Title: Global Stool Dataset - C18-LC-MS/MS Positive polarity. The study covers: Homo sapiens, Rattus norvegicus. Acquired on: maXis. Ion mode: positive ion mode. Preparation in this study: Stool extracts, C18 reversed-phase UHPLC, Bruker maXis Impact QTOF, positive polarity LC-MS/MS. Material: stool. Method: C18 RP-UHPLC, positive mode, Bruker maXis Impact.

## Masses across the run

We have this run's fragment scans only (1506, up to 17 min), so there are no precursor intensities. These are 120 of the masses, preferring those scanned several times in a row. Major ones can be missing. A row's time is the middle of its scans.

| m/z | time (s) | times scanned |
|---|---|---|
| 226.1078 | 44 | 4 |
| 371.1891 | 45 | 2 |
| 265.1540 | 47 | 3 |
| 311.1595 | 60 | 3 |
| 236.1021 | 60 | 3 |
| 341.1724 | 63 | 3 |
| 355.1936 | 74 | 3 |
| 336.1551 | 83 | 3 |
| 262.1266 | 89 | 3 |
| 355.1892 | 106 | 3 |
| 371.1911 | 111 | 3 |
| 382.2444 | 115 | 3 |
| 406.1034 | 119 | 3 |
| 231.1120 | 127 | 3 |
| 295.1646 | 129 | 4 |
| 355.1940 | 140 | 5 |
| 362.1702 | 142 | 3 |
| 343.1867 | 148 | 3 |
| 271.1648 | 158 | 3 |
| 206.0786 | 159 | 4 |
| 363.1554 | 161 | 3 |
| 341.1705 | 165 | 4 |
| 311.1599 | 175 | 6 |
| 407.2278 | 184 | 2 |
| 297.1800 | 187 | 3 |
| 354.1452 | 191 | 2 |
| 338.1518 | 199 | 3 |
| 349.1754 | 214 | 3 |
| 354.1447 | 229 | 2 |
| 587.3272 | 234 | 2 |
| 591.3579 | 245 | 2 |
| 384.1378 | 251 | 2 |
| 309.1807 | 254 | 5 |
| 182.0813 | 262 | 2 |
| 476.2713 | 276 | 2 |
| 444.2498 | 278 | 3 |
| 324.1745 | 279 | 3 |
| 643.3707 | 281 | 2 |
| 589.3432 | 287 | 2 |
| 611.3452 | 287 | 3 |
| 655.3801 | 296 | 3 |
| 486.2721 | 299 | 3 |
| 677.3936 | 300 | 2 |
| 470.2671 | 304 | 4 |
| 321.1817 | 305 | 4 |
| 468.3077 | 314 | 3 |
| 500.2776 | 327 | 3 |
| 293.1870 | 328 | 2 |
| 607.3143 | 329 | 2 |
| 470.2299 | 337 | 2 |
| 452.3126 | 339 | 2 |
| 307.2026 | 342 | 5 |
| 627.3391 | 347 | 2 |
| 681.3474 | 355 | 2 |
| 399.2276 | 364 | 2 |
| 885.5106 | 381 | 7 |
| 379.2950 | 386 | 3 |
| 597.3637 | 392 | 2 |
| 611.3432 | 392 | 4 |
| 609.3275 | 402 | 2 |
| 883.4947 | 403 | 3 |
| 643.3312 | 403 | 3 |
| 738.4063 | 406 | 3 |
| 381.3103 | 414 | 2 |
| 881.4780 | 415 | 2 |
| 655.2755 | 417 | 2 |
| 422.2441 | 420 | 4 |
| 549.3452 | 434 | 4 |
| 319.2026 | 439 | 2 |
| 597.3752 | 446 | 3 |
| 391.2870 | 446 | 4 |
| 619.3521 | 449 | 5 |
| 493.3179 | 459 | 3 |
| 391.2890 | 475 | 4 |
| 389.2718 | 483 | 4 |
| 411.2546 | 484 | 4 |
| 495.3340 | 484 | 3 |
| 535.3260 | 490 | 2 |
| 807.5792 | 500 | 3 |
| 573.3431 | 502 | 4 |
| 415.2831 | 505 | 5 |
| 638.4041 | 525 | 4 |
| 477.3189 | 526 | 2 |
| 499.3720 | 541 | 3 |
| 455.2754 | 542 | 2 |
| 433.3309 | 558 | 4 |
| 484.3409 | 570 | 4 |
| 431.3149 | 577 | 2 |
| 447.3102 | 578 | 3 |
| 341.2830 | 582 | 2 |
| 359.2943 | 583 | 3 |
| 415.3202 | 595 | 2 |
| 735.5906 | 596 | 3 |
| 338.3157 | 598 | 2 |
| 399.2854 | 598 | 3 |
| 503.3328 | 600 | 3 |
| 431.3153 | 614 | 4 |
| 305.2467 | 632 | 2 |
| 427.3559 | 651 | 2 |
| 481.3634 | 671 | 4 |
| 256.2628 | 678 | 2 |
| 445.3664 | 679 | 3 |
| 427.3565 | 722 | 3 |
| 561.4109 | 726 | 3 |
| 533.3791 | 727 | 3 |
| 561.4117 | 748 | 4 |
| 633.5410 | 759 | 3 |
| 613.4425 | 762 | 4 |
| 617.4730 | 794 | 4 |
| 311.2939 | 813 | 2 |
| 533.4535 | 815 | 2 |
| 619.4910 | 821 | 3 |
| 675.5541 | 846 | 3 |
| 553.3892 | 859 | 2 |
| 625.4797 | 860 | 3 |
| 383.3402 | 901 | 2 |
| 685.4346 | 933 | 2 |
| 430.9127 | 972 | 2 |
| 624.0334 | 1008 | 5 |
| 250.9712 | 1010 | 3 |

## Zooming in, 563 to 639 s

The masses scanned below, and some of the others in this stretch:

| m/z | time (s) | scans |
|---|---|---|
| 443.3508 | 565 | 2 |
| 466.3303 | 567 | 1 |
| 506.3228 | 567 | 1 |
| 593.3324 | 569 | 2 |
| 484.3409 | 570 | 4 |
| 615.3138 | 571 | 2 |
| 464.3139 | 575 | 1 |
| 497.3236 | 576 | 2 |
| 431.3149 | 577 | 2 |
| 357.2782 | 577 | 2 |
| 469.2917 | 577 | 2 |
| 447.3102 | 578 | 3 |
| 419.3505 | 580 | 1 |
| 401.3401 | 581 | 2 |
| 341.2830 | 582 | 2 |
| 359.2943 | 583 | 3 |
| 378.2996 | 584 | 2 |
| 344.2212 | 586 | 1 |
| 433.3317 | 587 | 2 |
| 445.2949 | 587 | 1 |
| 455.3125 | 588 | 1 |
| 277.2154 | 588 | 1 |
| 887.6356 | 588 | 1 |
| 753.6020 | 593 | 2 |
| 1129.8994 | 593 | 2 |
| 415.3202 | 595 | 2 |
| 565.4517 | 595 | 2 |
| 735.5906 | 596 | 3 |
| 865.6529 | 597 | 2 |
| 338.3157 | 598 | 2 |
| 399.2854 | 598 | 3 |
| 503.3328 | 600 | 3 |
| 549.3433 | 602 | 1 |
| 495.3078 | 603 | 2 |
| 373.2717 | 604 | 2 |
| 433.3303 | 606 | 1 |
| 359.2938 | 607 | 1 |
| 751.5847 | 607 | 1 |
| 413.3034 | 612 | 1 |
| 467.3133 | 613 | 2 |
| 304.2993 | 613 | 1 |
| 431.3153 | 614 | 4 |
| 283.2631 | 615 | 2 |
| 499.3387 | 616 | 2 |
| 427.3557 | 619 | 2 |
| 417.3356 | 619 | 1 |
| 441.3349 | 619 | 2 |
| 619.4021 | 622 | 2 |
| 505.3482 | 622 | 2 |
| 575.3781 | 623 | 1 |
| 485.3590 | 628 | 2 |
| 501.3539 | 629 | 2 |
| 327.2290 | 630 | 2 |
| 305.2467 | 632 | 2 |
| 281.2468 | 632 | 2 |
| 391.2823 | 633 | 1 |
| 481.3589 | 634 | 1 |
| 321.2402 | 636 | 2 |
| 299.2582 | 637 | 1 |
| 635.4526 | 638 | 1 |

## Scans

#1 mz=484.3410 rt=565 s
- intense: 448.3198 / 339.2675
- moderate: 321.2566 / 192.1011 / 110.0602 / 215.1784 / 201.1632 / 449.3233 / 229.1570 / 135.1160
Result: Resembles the [M+H-2H2O]+ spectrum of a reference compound (CC(CCC(=O)NCCC(=O)O)C1CCC2C3CCC4CC(O)CCC4(C)C3CC(O)C12C, m/z 428.3159); the precursor differs by +C3H4O. Ion formula C30H46NO4+. Treat the relationship as a lead only.
Peak formulas, by exact mass: m/z 135.1160 C10H15+ | m/z 201.1632 C15H21+ | m/z 215.1784 C16H23+ | m/z 229.1570 C16H21O+ | m/z 321.2566 C24H33+ | m/z 339.2675 C24H35O+

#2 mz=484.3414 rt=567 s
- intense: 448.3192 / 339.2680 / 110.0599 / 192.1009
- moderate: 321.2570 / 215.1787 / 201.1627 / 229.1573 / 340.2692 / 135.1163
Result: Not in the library, but it fragments like Phe-DCA (CC(CCC(=O)NC(Cc1ccccc1)C(=O)O)C1CCC2C3CCC4CC(O)CCC4(C)C3CC(O)C12C) offset by -56.0262 = -C3H4O. That gives C30H45NO4 ([M+H]+). The link is tentative.
Peak formulas, by exact mass: m/z 110.0599 C6H8NO+ | m/z 135.1163 C10H15+ | m/z 192.1009 C11H14NO2+ | m/z 201.1627 C15H21+ | m/z 215.1787 C16H23+ | m/z 229.1573 C16H21O+ | m/z 321.2570 C24H33+ | m/z 339.2680 C24H35O+ | m/z 448.3192 C30H42NO2+ loss of 2 H2O

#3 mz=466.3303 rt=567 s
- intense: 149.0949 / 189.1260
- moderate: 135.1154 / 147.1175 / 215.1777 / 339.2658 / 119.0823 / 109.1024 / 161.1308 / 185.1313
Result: Elutes with scan 2, and the two masses fit one molecule, C30H45NO4, as [M+H]+ there and [M+H-H2O]+ here. From this scan alone: Fragments with one fitting formula: 147.1175 C11H15+, 109.1024 C8H13+.

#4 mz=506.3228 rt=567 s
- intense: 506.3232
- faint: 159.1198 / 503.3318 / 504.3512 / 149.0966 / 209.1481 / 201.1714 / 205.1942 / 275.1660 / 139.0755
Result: Elutes with scan 2, and the two masses fit one molecule, C30H45NO4, as [M+H]+ there and [M+Na]+ here. The ion is then C30H45NNaO4+.
Peak formulas, by exact mass: m/z 139.0755 C8H11O2+ | m/z 149.0966 C10H13O+ | m/z 506.3232 precursor

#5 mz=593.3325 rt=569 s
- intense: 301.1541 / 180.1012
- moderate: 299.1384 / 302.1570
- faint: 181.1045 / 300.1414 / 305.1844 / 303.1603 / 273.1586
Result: Ion formula C33H45N4O6+; adduct and structure open. (p = 1.00). Likely class: Tetrapyrroles and derivatives.
Peak formulas, by exact mass: m/z 299.1384 C17H19N2O3+ | m/z 301.1541 C17H21N2O3+

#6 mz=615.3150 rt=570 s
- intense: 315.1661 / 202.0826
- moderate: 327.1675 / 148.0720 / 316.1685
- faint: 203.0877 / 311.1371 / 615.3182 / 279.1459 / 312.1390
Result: Likely formula C33H44N4O6 ([M+Na]+, ion C33H44N4NaO6+). (p = 0.92).
Possible structures for C33H44N4O6 [M+Na]+ (probability): C=CC1=C(C)C(Cc2[nH]c(CC3=C(CCC(=O)O)C(C)C(=CC4NC(=O)C(C)C4CC)N3)c(CCC(=O)O)c2C)NC1=O: 0.14 | something else: 0.86

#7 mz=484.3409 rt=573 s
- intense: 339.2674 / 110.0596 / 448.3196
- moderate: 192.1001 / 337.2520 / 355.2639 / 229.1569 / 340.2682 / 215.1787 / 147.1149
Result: Likely formula C30H45NO4 ([M+H]+, ion C30H46NO4+). (p = 0.95). Likely class: Steroids and steroid derivatives.
Possible structures for C30H45NO4 [M+H]+ (probability): CC(CCC(=O)Nc1ccccc1O)C1CCC2C3CCC4CC(O)CCC4(C)C3CC(O)C12C (in silico): 0.13 | something else: 0.87
Peak formulas, by exact mass: m/z 110.0596 C6H8NO+ | m/z 192.1001 C11H14NO2+ | m/z 215.1787 C16H23+ | m/z 229.1569 C16H21O+ | m/z 337.2520 C24H33O+ | m/z 339.2674 C24H35O+ | m/z 355.2639 C24H35O2+ | m/z 448.3196 C30H42NO2+ loss of 2 H2O

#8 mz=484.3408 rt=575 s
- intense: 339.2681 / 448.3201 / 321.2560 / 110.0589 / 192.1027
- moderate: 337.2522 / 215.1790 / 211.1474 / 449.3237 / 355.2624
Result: Likely formula C30H45NO4 ([M+H]+, ion C30H46NO4+). (p = 0.95). Likely class: Steroids and steroid derivatives.
Possible structures for C30H45NO4 [M+H]+ (probability): CC(CCC(=O)Nc1ccccc1O)C1CCC2C3CCC4CC(O)CCC4(C)C3CC(O)C12C (in silico): 0.13 | something else: 0.87
Peak formulas, by exact mass: m/z 110.0589 C6H8NO+ | m/z 192.1027 C11H14NO2+ | m/z 211.1474 C16H19+ | m/z 215.1790 C16H23+ | m/z 321.2560 C24H33+ | m/z 337.2522 C24H33O+ | m/z 339.2681 C24H35O+ | m/z 355.2624 C24H35O2+ | m/z 448.3201 C30H42NO2+ loss of 2 H2O

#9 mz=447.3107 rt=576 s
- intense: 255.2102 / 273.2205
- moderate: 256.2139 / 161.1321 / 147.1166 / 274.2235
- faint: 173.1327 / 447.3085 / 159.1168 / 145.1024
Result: Likely formula C27H42O5 ([M+H]+, ion C27H43O5+). (p = 0.96). Likely class: Steroids and steroid derivatives.
Peak formulas, by exact mass: m/z 145.1024 C11H13+ | m/z 147.1166 C11H15+ | m/z 159.1168 C12H15+ | m/z 161.1321 C12H17+ | m/z 173.1327 C13H17+ | m/z 255.2102 C19H27+ | m/z 273.2205 C19H29O+ | m/z 447.3085 precursor

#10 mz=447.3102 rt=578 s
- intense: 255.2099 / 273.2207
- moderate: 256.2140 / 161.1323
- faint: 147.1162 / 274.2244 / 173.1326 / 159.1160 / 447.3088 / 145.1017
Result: Likely formula C27H42O5 ([M+H]+, ion C27H43O5+). (p = 0.96). Likely class: Steroids and steroid derivatives.
Peak formulas, by exact mass: m/z 145.1017 C11H13+ | m/z 147.1162 C11H15+ | m/z 159.1160 C12H15+ | m/z 161.1323 C12H17+ | m/z 173.1326 C13H17+ | m/z 255.2099 C19H27+ | m/z 273.2207 C19H29O+ | m/z 447.3088 precursor

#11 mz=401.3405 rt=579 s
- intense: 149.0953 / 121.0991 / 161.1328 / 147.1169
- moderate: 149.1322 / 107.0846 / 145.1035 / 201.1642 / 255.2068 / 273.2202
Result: Ion formula C27H45O2+; adduct and structure open. (p = 1.00). Likely class: Steroids and steroid derivatives.
Possible structures for C27H44O2 [M+H]+ (probability): Calcidiol, C=C1CCC(O)CC1=CC=C1CCCC2(C)C1CCC2C(C)CCCC(C)(C)O: 0.24 | C=CCC(O)CCC(C)C1CCC2C3CC=C4CC(O)CCC4(C)C3CCC12C: 0.08 | cholesta-5,7-dien-3beta,25-diol, CC(CCCC(C)(C)O)C1CCC2C3=CC=C4CC(O)CCC4(C)C3CCC21C: 0.08 | 25-epoxycholesterol, CC(CCC1OC1(C)C)C1CCC2C3CC=C4CC(O)CCC4(C)C3CCC12C: 0.05 | 22-ketocholesterol, CC(C)CCC(=O)C(C)C1CCC2C3CC=C4CC(O)CCC4(C)C3CCC12C: 0.04 | something else: 0.51
Peak formulas, by exact mass: m/z 107.0846 C8H11+ | m/z 147.1169 C11H15+ | m/z 149.0953 C10H13O+ | m/z 149.1322 C11H17+ | m/z 161.1328 C12H17+ | m/z 201.1642 C15H21+ | m/z 273.2202 C19H29O+

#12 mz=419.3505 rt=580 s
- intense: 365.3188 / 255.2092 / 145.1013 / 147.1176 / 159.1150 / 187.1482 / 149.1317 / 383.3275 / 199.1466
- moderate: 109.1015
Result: Ion formula C27H47O3+; adduct and structure open. (p = 1.00). Likely class: Steroids and steroid derivatives.
Possible structures for C27H46O3 [M+H]+ (probability): 7alpha,25-dihydroxycholesterol, CC(CCCC(C)(C)O)C1CCC2C3C(O)C=C4CC(O)CCC4(C)C3CCC12C: 0.19 | 24,26-dihydroxycholesterol, CC(CO)C(O)CCC(C)C1CCC2C3CC=C4CC(O)CCC4(C)C3CCC12C: 0.06 | 24S,25-dihydroxycholesterol, CC(CCC(O)C(C)(C)O)C1CCC2C3CC=C4CC(O)CCC4(C)C3CCC12C: 0.05 | CC(C)C(O)CCC(C)(O)C1CCC2C3CC=C4CC(O)CCC4(C)C3CCC21C: 0.05 | 7alpha,24-dihydroxy-5beta-cholestan-3-one, CC(C)C(O)CCC(C)C1CCC2C3C(O)CC4CC(=O)CCC4(C)C3CCC12C: 0.05 | something else: 0.60
Peak formulas, by exact mass: m/z 109.1015 C8H13+ | m/z 145.1013 C11H13+ | m/z 147.1176 C11H15+ | m/z 149.1317 C11H17+ | m/z 187.1482 C14H19+ | m/z 199.1466 C15H19+ | m/z 365.3188 C27H41+ loss of 3 H2O | m/z 383.3275 C27H43O+ loss of 2 H2O

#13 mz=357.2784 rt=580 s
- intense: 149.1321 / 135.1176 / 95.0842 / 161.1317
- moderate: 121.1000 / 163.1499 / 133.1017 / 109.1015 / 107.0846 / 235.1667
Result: Best ion formula, uncertain: C24H37O2+. (p = 0.86). Likely class: Steroids and steroid derivatives.
Peak formulas, by exact mass: m/z 95.0842 C7H11+ | m/z 107.0846 C8H11+ | m/z 109.1015 C8H13+ | m/z 121.1000 C9H13+ | m/z 133.1017 C10H13+ | m/z 135.1176 C10H15+ | m/z 149.1321 C11H17+ | m/z 161.1317 C12H17+ | m/z 235.1667 C15H23O2+

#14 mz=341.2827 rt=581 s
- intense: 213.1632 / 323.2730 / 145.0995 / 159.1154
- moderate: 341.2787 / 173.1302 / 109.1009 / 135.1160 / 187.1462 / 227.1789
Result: Ion formula C24H37O+; adduct and structure open. (p = 1.00). Likely class: Steroids and steroid derivatives.
Peak formulas, by exact mass: m/z 109.1009 C8H13+ | m/z 135.1160 C10H15+ | m/z 145.0995 C11H13+ | m/z 159.1154 C12H15+ | m/z 187.1462 C14H19+ | m/z 213.1632 C16H21+ | m/z 227.1789 C17H23+ | m/z 323.2730 C24H35+ loss of H2O

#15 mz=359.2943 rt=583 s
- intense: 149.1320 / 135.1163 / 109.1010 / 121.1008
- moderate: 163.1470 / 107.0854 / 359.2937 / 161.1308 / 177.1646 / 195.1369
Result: Ion formula C24H39O2+; adduct and structure open. (p = 1.00). Likely class: Steroids and steroid derivatives.
Peak formulas, by exact mass: m/z 107.0854 C8H11+ | m/z 109.1010 C8H13+ | m/z 121.1008 C9H13+ | m/z 135.1163 C10H15+ | m/z 149.1320 C11H17+ | m/z 161.1308 C12H17+ | m/z 163.1470 C12H19+ | m/z 177.1646 C13H21+ | m/z 195.1369 C12H19O2+ | m/z 359.2937 precursor

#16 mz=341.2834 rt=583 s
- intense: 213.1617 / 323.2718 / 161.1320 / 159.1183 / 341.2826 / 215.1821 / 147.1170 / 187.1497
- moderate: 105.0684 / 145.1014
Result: Ion formula C24H37O+; adduct and structure open. (p = 1.00). Likely class: Steroids and steroid derivatives.
Peak formulas, by exact mass: m/z 105.0684 C8H9+ | m/z 145.1014 C11H13+ | m/z 147.1170 C11H15+ | m/z 161.1320 C12H17+ | m/z 213.1617 C16H21+ | m/z 323.2718 C24H35+ loss of H2O | m/z 341.2826 precursor

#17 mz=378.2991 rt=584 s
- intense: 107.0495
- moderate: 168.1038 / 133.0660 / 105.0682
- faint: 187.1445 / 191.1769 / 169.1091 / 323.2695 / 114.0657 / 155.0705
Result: Best ion formula, uncertain: C23H40NO3+. (p = 0.76).
Peak formulas, by exact mass: m/z 105.0682 C8H9+ | m/z 107.0495 C7H7O+ | m/z 133.0660 C9H9O+ | m/z 155.0705 C8H11O3+

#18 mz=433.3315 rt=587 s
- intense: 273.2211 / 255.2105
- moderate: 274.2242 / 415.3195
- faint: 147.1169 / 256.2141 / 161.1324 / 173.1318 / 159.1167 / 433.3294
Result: Ion formula C27H45O4+; adduct and structure open. (p = 1.00).
Peak formulas, by exact mass: m/z 147.1169 C11H15+ | m/z 159.1167 C12H15+ | m/z 161.1324 C12H17+ | m/z 173.1318 C13H17+ | m/z 255.2105 C19H27+ | m/z 273.2211 C19H29O+ | m/z 415.3195 C27H43O3+ loss of H2O | m/z 433.3294 precursor

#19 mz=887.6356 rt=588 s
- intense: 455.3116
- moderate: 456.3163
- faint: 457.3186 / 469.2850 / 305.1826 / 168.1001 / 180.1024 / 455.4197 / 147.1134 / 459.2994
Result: Ion formula C54H88NaO8+; adduct and structure open. (p = 0.91)

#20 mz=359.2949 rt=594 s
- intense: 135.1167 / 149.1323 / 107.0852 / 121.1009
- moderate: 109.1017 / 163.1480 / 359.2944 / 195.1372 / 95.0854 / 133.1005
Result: Ion formula C24H39O2+; adduct and structure open. (p = 1.00). Likely class: Steroids and steroid derivatives.
Peak formulas, by exact mass: m/z 95.0854 C7H11+ | m/z 107.0852 C8H11+ | m/z 109.1017 C8H13+ | m/z 121.1009 C9H13+ | m/z 133.1005 C10H13+ | m/z 135.1167 C10H15+ | m/z 149.1323 C11H17+ | m/z 163.1480 C12H19+ | m/z 195.1372 C12H19O2+ | m/z 359.2944 precursor

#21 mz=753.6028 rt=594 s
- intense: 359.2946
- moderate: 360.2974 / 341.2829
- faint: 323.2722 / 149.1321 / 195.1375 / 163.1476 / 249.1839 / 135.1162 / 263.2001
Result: Ion formula C48H81O6+; adduct and structure open. (p = 1.00). Likely class: Steroids and steroid derivatives.
Peak formulas, by exact mass: m/z 135.1162 C10H15+ | m/z 149.1321 C11H17+ | m/z 163.1476 C12H19+ | m/z 195.1375 C12H19O2+ | m/z 249.1839 C16H25O2+ | m/z 263.2001 C17H27O2+ | m/z 323.2722 C24H35+ | m/z 341.2829 C24H37O+ | m/z 359.2946 C24H39O2+

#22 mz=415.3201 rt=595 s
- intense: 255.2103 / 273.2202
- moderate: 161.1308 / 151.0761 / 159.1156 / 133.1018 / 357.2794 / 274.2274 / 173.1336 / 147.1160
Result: Best ion formula, uncertain: C27H43O3+. (p = 0.79).
Peak formulas, by exact mass: m/z 133.1018 C10H13+ | m/z 147.1160 C11H15+ | m/z 151.0761 C9H11O2+ | m/z 159.1156 C12H15+ | m/z 161.1308 C12H17+ | m/z 173.1336 C13H17+ | m/z 255.2103 C19H27+ | m/z 273.2202 C19H29O+ | m/z 357.2794 C24H37O2+ loss of C3H6O

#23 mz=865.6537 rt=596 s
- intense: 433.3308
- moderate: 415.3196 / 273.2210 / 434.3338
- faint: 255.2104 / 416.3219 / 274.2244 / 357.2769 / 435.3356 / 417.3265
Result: Ion formula C54H89O8+; adduct and structure open. (p = 0.92).
Peak formulas, by exact mass: m/z 255.2104 C19H27+ | m/z 273.2210 C19H29O+ | m/z 357.2769 C24H37O2+ | m/z 415.3196 C27H43O3+ | m/z 433.3308 C27H45O4+

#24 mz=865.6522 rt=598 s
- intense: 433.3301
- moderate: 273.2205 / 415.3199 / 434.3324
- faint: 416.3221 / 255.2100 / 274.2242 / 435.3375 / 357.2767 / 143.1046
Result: Ion formula C54H89O8+; adduct and structure open. (p = 0.92).
Peak formulas, by exact mass: m/z 255.2100 C19H27+ | m/z 273.2205 C19H29O+ | m/z 357.2767 C24H37O2+ | m/z 415.3199 C27H43O3+ | m/z 433.3301 C27H45O4+

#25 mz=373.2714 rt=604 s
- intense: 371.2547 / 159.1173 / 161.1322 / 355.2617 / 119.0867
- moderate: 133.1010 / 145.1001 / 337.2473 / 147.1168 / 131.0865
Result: Best ion formula, uncertain: C24H37O3+. (p = 0.81). Likely class: Steroids and steroid derivatives.
Peak formulas, by exact mass: m/z 119.0867 C9H11+ | m/z 131.0865 C10H11+ | m/z 133.1010 C10H13+ | m/z 145.1001 C11H13+ | m/z 147.1168 C11H15+ | m/z 159.1173 C12H15+ | m/z 161.1322 C12H17+ | m/z 355.2617 C24H35O2+ loss of H2O

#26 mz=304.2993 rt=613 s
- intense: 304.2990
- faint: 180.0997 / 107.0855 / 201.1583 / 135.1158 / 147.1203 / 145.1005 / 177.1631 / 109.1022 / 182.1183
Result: Best ion formula, uncertain: C21H38N+. A better scan would help confirm this.

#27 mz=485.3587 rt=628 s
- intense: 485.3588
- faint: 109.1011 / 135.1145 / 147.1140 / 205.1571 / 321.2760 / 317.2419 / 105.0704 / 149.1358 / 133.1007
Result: Best ion formula, uncertain: C31H49O4+. A better scan would help confirm this.

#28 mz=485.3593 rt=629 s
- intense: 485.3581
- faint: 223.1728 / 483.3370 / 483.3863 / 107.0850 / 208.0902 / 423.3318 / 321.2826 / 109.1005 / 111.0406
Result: Best ion formula, uncertain: C31H49O4+. A better scan would help confirm this.

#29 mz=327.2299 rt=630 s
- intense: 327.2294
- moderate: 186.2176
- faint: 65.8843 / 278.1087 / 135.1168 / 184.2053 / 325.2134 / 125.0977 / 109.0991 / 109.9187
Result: Best ion formula, uncertain: C20H32NaO2+. A better scan would help confirm this.

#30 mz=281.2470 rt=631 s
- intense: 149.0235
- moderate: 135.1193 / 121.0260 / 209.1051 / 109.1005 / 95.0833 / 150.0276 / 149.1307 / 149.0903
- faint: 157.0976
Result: Best ion formula, uncertain: C18H33O2+. A better scan would help confirm this. Much of the strong signal is not assigned to this ion.

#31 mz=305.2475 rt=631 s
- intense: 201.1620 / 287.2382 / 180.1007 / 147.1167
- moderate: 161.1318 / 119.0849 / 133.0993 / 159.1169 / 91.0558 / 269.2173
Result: Ion formula C20H33O2+; adduct and structure open.

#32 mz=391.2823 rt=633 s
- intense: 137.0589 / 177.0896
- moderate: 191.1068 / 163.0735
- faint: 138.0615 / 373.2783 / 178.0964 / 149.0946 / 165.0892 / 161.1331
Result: Likely formula C24H38O4 ([M+H]+, ion C24H39O4+). (p = 0.79).
Peak formulas, by exact mass: m/z 137.0589 C8H9O2+ | m/z 149.0946 C10H13O+ | m/z 161.1331 C12H17+ | m/z 165.0892 C10H13O2+ | m/z 177.0896 C11H13O2+ | m/z 191.1068 C12H15O2+

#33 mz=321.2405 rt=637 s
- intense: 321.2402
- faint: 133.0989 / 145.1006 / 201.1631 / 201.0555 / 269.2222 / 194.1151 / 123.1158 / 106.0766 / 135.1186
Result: Best ion formula, uncertain: C20H33O3+. A better scan would help confirm this.

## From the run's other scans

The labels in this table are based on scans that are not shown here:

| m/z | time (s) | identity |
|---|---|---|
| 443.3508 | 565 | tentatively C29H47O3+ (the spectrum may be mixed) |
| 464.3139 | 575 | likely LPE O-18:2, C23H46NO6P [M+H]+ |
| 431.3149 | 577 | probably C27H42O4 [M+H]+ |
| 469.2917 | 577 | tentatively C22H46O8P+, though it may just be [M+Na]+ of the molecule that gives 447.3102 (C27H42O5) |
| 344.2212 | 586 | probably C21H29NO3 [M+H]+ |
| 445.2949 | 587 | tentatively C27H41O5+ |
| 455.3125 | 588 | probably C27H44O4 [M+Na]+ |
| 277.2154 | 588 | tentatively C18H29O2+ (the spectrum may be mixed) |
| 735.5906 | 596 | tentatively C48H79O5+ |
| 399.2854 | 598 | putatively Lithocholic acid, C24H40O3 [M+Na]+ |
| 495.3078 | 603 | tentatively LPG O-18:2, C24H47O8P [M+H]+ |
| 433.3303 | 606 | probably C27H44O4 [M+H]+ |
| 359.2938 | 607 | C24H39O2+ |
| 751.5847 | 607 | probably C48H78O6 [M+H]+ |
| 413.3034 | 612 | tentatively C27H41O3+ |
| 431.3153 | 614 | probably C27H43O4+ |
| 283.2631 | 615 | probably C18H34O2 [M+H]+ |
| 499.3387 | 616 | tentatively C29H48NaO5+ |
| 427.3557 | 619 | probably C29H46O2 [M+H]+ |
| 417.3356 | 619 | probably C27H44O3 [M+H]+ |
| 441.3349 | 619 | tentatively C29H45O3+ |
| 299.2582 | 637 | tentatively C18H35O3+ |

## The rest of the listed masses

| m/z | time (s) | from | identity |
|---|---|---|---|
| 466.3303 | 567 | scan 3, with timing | probably [M+H-H2O]+ of the molecule that gives 484.3409 (C30H45NO4) |
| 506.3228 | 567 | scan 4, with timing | probably [M+Na]+ of the molecule that gives 484.3409 (C30H45NO4) |
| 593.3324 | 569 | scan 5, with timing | probably [M+H]+ of the molecule that gives 615.3138 (C33H44N4O6) |
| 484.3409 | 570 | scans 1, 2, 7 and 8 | probably C30H45NO4 [M+H]+ |
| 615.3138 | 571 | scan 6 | probably C33H44N4O6 [M+Na]+ |
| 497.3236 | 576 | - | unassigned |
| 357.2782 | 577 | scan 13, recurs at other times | tentatively C24H37O2+ (perhaps background, or a peak's tail) |
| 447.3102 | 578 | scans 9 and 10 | probably C27H42O5 [M+H]+ |
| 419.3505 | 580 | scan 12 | C27H47O3+ |
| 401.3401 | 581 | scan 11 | C27H45O2+ |
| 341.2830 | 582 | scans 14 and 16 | C24H37O+ |
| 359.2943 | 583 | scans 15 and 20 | C24H39O2+ |
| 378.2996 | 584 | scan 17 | tentatively C23H40NO3+ |
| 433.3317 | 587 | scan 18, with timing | probably [M+H]+ of the molecule that gives 455.3125 (C27H44O4) |
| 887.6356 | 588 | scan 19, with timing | probably [2M+Na]+ of the molecule that gives 455.3125 (C27H44O4) |
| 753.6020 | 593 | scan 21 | C48H81O6+ |
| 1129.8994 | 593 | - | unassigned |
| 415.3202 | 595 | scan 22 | tentatively C27H43O3+ |
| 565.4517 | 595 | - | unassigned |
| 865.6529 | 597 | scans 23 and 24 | C54H89O8+ |
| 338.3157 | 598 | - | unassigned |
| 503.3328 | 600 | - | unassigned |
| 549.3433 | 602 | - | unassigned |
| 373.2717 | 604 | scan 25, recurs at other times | tentatively C24H37O3+ (perhaps background, or a peak's tail) |
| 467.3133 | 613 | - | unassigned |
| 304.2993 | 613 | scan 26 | tentatively C21H38N+ |
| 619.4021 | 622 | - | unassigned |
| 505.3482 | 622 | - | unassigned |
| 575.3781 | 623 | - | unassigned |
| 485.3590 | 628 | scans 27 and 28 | tentatively C31H49O4+ |
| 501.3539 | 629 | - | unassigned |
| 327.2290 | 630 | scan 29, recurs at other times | tentatively C20H32NaO2+ (perhaps background, or a peak's tail) |
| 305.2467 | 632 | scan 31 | probably C20H33O2+ |
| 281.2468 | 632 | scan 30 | tentatively C18H33O2+ (the spectrum may be mixed) |
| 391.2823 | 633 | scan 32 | probably C24H38O4 [M+H]+ |
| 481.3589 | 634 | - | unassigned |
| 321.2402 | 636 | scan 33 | tentatively C20H33O3+ |
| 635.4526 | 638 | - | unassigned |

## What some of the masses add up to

- At 570 s, 3 masses probably come from one molecule, C30H45NO4: 484.3409 [M+H]+, 506.3228 [M+Na]+ and 466.3303 [M+H-H2O]+.
- At 571 s, 2 masses probably come from one molecule, C33H44N4O6: 615.3138 [M+Na]+ and 593.3324 [M+H]+.
- At 588 s, 3 masses probably come from one molecule, C27H44O4: 455.3125 [M+Na]+, 433.3317 [M+H]+ and 887.6356 [2M+Na]+.